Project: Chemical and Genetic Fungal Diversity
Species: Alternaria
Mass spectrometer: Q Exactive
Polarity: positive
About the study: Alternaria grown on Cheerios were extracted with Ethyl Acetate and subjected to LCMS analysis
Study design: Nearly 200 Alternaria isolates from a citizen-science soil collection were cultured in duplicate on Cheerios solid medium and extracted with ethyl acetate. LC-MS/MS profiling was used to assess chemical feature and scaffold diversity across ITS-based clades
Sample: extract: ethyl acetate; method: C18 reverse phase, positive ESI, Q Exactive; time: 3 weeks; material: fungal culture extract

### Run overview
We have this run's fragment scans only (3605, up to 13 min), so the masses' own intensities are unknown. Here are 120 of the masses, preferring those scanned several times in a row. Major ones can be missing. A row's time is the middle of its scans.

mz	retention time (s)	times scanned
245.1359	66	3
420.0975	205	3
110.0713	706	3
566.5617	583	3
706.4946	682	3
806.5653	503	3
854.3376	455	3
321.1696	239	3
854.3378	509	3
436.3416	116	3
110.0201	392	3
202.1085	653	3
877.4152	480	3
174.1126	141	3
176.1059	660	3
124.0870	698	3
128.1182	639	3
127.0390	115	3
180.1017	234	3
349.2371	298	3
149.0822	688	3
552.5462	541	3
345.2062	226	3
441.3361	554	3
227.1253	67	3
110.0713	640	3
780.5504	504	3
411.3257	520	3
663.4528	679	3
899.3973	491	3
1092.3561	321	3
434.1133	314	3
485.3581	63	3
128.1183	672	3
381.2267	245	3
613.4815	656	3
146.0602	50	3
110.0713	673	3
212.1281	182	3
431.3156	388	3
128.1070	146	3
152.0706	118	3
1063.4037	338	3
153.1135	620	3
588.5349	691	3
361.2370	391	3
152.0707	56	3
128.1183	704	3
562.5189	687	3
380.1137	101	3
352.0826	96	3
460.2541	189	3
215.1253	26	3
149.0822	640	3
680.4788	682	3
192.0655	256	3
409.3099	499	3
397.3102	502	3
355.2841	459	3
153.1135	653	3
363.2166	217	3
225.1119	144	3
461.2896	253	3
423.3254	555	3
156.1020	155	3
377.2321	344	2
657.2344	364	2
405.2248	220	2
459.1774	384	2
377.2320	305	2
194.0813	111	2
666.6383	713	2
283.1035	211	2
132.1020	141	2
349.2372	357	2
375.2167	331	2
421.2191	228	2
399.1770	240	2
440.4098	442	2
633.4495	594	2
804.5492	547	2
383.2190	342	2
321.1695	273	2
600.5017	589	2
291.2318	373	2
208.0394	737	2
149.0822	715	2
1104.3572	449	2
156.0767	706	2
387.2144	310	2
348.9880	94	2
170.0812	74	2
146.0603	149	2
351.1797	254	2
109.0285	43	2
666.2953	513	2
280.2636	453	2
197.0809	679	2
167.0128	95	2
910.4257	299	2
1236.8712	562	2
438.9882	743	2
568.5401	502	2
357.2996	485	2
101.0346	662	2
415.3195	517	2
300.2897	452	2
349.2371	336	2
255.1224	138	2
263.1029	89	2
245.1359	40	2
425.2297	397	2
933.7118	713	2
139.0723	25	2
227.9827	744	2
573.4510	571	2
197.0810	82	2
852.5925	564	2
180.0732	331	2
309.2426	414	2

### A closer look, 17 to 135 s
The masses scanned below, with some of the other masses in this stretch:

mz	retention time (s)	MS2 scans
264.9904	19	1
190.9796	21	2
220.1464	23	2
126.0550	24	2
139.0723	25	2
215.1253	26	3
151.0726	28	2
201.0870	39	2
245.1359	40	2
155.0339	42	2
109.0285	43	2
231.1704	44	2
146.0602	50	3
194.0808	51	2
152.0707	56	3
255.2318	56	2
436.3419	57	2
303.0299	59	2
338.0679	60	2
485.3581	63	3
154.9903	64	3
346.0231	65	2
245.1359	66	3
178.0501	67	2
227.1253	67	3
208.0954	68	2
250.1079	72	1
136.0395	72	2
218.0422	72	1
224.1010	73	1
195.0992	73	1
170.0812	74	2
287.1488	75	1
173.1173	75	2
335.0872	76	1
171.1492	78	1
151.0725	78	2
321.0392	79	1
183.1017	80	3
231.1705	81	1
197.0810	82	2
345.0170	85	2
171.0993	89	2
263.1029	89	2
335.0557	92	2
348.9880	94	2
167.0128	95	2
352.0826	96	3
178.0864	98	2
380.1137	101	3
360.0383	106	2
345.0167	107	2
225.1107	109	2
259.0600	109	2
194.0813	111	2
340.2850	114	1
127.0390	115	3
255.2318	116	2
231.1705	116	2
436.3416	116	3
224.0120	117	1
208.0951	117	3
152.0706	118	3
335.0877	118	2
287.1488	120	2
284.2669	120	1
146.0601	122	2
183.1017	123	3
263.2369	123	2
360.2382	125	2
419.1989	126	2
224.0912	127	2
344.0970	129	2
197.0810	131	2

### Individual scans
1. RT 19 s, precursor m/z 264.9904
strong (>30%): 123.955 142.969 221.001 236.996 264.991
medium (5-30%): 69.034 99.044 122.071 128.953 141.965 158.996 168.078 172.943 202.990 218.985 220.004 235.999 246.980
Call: Best ion formula, uncertain: C6H11NaO6PS+.

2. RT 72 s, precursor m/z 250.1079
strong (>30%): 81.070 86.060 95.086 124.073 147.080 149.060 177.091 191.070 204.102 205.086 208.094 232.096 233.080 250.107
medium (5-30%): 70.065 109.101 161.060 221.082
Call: The ion is C13H16NO4+. A better scan would help confirm this.

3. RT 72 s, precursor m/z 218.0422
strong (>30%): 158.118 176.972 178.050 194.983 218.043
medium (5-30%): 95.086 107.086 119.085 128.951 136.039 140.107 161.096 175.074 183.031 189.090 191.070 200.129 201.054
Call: Ion C9H9NNaO4+, likely [M+Na]+ of C9H9NO4; structure open.

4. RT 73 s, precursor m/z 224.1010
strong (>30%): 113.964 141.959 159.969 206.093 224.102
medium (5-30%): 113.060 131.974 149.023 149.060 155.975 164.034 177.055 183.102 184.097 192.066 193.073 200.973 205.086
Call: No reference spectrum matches. No confident formula. Low-mass fragments fit 113.060 C6H9O2+.

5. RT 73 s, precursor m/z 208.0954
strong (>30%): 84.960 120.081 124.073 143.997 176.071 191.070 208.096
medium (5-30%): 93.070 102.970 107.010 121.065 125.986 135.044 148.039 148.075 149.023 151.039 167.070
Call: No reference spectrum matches. No confident formula. Mass differences fit C2H4O2 to 148.075. Low-mass fragments fit 148.075 C9H10NO+, 121.065 C8H9O+, 120.081 C8H10N+, 93.070 C7H9+. Possible markers: 120.081 (phenylalanine immonium).

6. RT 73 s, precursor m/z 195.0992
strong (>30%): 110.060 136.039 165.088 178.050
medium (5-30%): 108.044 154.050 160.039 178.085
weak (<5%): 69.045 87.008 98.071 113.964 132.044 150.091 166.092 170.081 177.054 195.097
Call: Best ion formula, uncertain: C9H16NaO3+. A better scan would help confirm this. Much of the strong signal is not assigned to this ion.

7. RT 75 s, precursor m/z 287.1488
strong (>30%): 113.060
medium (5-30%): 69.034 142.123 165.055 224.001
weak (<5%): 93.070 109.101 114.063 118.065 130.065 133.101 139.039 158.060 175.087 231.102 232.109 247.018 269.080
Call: [M+H]+ of C14H22O6; best candidate, uncertain: C=C(C)C(=O)OCCOCCOCCOC(=O)C(=C)C.
Candidates for C14H22O6 [M+H]+, with the chance of each: C=C(C)C(=O)OCCOCCOCCOC(=O)C(=C)C (0.67); other (0.33)

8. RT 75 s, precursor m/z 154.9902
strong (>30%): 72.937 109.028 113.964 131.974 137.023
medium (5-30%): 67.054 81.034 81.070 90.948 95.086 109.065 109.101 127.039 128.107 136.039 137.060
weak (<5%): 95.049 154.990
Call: Probably not a sample metabolite as such: iron adduct ion, FeC4H7N2O+.

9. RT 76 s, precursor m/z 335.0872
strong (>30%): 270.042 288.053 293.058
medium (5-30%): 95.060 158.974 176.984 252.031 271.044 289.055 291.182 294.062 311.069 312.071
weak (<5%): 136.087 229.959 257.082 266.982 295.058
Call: Probably not a sample metabolite as such: calcium adduct ion, CaC11H21NO8+.

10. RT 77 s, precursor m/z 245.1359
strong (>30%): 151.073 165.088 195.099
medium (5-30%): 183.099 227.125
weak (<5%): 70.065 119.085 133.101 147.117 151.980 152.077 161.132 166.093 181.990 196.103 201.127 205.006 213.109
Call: Best ion formula, uncertain: C8H17N6O3+.

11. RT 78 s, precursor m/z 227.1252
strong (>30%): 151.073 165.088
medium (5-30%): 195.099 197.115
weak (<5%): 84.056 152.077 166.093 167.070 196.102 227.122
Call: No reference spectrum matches. Formula candidates: C10H20NaO4+ 0.10. Mass differences fit CH4O to 195.099.

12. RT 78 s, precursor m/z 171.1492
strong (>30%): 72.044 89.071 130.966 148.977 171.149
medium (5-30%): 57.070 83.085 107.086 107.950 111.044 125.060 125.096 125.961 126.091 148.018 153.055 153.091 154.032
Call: Best ion formula, uncertain: C9H19N2O+.

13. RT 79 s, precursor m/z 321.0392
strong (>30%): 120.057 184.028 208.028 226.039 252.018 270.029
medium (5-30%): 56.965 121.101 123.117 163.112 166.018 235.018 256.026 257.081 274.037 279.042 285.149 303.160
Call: Reads as metal adduct ion.

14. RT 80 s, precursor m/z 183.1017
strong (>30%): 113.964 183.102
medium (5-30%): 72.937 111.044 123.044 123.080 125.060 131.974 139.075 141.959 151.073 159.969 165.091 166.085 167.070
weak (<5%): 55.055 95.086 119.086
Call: Ion C10H15O3+, likely [M+H]+ of C10H14O3; structure open.

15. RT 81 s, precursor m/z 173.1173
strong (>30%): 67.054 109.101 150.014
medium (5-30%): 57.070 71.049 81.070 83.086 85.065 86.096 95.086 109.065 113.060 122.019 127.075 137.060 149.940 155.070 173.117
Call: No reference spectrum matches. No confident formula. Mass differences fit C2H6O to 127.075, CH2O2 + H2O to 109.101. Low-mass fragments fit 127.075 C7H11O2+, 113.060 C6H9O2+, 109.101 C8H13+, 81.070 C6H9+, 67.054 C5H7+.

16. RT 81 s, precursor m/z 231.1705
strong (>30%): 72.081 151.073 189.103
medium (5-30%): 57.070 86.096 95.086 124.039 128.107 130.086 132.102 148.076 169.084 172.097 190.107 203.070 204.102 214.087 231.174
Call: [M+H]+ of C11H22N2O3; a weak lead is H-Ile-Val-OH, CCC(C)C(N)C(=O)NC(C(=O)O)C(C)C or something close to it.

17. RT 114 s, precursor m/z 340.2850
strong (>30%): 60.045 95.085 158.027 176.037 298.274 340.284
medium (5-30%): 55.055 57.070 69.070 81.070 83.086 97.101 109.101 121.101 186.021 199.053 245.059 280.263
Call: Best ion formula, uncertain: C20H38NO3+. This ion alone may not settle the call.

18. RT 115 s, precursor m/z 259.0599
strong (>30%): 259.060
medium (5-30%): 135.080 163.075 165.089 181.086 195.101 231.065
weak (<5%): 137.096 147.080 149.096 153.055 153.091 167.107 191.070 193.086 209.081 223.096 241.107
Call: The ion is C14H11O5+. A better scan would help confirm this.

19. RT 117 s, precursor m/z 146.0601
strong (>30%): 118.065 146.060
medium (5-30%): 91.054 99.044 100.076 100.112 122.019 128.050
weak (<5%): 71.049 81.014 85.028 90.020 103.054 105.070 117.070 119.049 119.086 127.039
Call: Best ion formula, uncertain: C9H8NO+.

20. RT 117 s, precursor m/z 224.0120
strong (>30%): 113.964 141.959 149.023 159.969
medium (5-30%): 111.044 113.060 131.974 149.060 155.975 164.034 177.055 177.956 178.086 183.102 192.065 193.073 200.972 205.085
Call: Probably not a sample metabolite as such: iron adduct ion, FeC7H10N3O2+.

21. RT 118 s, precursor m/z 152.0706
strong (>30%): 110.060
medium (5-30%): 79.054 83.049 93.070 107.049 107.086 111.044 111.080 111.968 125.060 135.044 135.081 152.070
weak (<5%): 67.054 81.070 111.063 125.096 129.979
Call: [M+H]+ of C8H9NO2; best candidate, uncertain: Acetaminophen, CC(=O)Nc1ccc(O)cc1.
Candidates for C8H9NO2 [M+H]+, with the chance of each: Acetaminophen, CC(=O)Nc1ccc(O)cc1 (0.51); 3-Acetamidophenol, CC(=O)Nc1cccc(O)c1 (0.13); N-(6-oxocyclohexa-1,4-dien-1-yl)acetamide, CC(=O)NC1=CCC=CC1=O (0.03); other (0.33)

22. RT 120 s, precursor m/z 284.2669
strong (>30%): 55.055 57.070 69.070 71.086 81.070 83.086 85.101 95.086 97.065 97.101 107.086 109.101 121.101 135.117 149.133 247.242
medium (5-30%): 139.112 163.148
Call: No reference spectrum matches. No confident formula. Low-mass fragments fit 83.086 C6H11+, 81.070 C6H9+, 71.086 C5H11+, 69.070 C5H9+, 57.070 C4H9+.

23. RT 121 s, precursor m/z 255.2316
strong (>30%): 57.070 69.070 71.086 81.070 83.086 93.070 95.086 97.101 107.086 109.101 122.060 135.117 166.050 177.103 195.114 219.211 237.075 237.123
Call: The ion is C16H31O2+.

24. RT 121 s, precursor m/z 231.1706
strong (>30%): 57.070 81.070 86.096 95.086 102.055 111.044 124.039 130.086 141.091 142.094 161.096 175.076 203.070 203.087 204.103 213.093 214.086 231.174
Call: Best ion formula, uncertain: C11H23N2O3+. A better scan would help confirm this.
Candidates for C11H22N2O3 [M+H]+, with the chance of each: 2-(5-aminopentanoylamino)-4-methylpentanoic acid, CC(C)CC(NC(=O)CCCCN)C(=O)O (0.10); Valylleucine, CC(C)CC(NC(=O)C(N)C(C)C)C(=O)O (0.05); other (0.85)

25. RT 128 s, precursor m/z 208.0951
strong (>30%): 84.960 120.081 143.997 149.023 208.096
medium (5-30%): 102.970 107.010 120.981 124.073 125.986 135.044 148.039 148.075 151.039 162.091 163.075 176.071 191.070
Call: Best ion formula, uncertain: C9H15NNaO3+. This ion alone may not settle the call. Much of the strong signal is not assigned to this ion.

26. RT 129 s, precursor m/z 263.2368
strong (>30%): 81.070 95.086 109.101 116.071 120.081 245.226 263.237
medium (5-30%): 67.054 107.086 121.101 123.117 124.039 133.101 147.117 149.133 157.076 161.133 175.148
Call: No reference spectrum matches. No confident formula. Mass differences fit H2O to 245.226. Low-mass fragments fit 147.117 C11H15+, 109.101 C8H13+, 95.086 C7H11+, 81.070 C6H9+, 67.054 C5H7+.

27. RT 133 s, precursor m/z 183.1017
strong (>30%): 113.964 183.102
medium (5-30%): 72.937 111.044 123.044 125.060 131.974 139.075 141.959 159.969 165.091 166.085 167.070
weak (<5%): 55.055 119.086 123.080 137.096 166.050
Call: Ion C10H15O3+, likely [M+H]+ of C10H14O3; structure open.

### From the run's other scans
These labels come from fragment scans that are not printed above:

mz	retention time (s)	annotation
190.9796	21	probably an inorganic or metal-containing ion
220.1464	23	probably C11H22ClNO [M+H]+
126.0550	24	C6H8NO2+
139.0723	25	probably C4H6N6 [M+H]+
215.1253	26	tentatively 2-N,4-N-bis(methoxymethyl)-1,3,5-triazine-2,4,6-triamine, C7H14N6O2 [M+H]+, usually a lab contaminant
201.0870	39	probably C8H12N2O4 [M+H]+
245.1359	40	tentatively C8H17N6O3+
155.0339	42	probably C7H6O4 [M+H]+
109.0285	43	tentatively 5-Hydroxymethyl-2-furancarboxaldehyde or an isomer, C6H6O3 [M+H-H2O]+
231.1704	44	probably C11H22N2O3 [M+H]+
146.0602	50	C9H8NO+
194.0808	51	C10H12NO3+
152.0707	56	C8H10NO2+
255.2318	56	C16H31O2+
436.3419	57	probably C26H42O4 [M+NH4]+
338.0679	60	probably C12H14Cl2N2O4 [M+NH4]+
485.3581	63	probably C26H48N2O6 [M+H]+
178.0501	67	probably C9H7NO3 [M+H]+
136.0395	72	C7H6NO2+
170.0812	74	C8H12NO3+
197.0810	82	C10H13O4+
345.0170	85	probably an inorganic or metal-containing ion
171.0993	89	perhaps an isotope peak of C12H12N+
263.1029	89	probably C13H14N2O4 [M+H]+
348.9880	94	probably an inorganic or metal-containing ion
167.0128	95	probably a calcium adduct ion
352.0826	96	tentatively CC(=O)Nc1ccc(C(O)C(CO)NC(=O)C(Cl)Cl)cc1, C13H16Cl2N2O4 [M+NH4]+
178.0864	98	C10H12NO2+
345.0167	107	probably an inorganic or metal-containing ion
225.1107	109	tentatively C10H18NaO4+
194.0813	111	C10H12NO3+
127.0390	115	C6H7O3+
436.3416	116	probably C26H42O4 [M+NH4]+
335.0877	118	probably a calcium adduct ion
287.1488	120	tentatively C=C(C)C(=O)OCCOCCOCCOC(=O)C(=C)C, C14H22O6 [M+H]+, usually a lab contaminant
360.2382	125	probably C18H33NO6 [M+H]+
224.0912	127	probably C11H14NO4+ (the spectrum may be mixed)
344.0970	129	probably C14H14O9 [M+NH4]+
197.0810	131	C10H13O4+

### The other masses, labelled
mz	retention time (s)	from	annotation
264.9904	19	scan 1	tentatively C6H11NaO6PS+
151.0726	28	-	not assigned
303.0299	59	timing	probably [M+H-H2O]+ of the molecule that gives 338.0679 (C12H14Cl2N2O4)
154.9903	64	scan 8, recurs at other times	probably an iron adduct ion (perhaps background, or a peak's tail)
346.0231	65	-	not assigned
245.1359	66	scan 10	tentatively C8H17N6O3+
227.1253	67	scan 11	not assigned
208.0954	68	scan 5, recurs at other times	not assigned (perhaps background, or a peak's tail)
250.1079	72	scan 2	probably C13H16NO4+
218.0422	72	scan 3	probably C9H9NO4 [M+Na]+
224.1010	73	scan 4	not assigned
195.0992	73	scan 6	tentatively C9H16NaO3+ (the spectrum may be mixed)
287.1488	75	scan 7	tentatively C=C(C)C(=O)OCCOCCOCCOC(=O)C(=C)C, C14H22O6 [M+H]+, usually a lab contaminant
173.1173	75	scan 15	not assigned
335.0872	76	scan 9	probably a calcium adduct ion
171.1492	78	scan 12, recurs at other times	tentatively C9H19N2O+ (perhaps background, or a peak's tail)
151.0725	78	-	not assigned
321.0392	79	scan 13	probably a metal adduct ion
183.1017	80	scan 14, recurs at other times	probably C10H14O3 [M+H]+ (perhaps background, or a peak's tail)
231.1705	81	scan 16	tentatively H-Ile-Val-OH or an isomer, C11H22N2O3 [M+H]+
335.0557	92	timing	probably [M+H]+ of the molecule that gives 352.0826 (tentatively CC(=O)Nc1ccc(C(O)C(CO)NC(=O)C(Cl)Cl)cc1)
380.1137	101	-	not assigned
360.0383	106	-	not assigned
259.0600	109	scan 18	probably C14H11O5+
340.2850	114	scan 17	tentatively C20H38NO3+
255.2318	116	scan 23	C16H31O2+
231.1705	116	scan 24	tentatively C11H23N2O3+
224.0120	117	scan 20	probably an iron adduct ion
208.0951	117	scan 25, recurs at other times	tentatively C9H15NNaO3+ (the spectrum may be mixed) (perhaps background, or a peak's tail)
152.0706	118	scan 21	tentatively Acetaminophen, C8H9NO2 [M+H]+
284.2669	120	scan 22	not assigned
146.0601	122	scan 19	tentatively C9H8NO+
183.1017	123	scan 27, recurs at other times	probably C10H14O3 [M+H]+ (perhaps background, or a peak's tail)
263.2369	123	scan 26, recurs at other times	not assigned (perhaps background, or a peak's tail)
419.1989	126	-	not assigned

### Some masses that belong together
- At 60 s, 2 masses probably come from one molecule, C12H14Cl2N2O4: 338.0679 [M+NH4]+ and 303.0299 [M+H-H2O]+.
- At 96 s, 2 masses probably come from one molecule, tentatively CC(=O)Nc1ccc(C(O)C(CO)NC(=O)C(Cl)Cl)cc1 (C13H16Cl2N2O4): 352.0826 [M+NH4]+ and 335.0557 [M+H]+.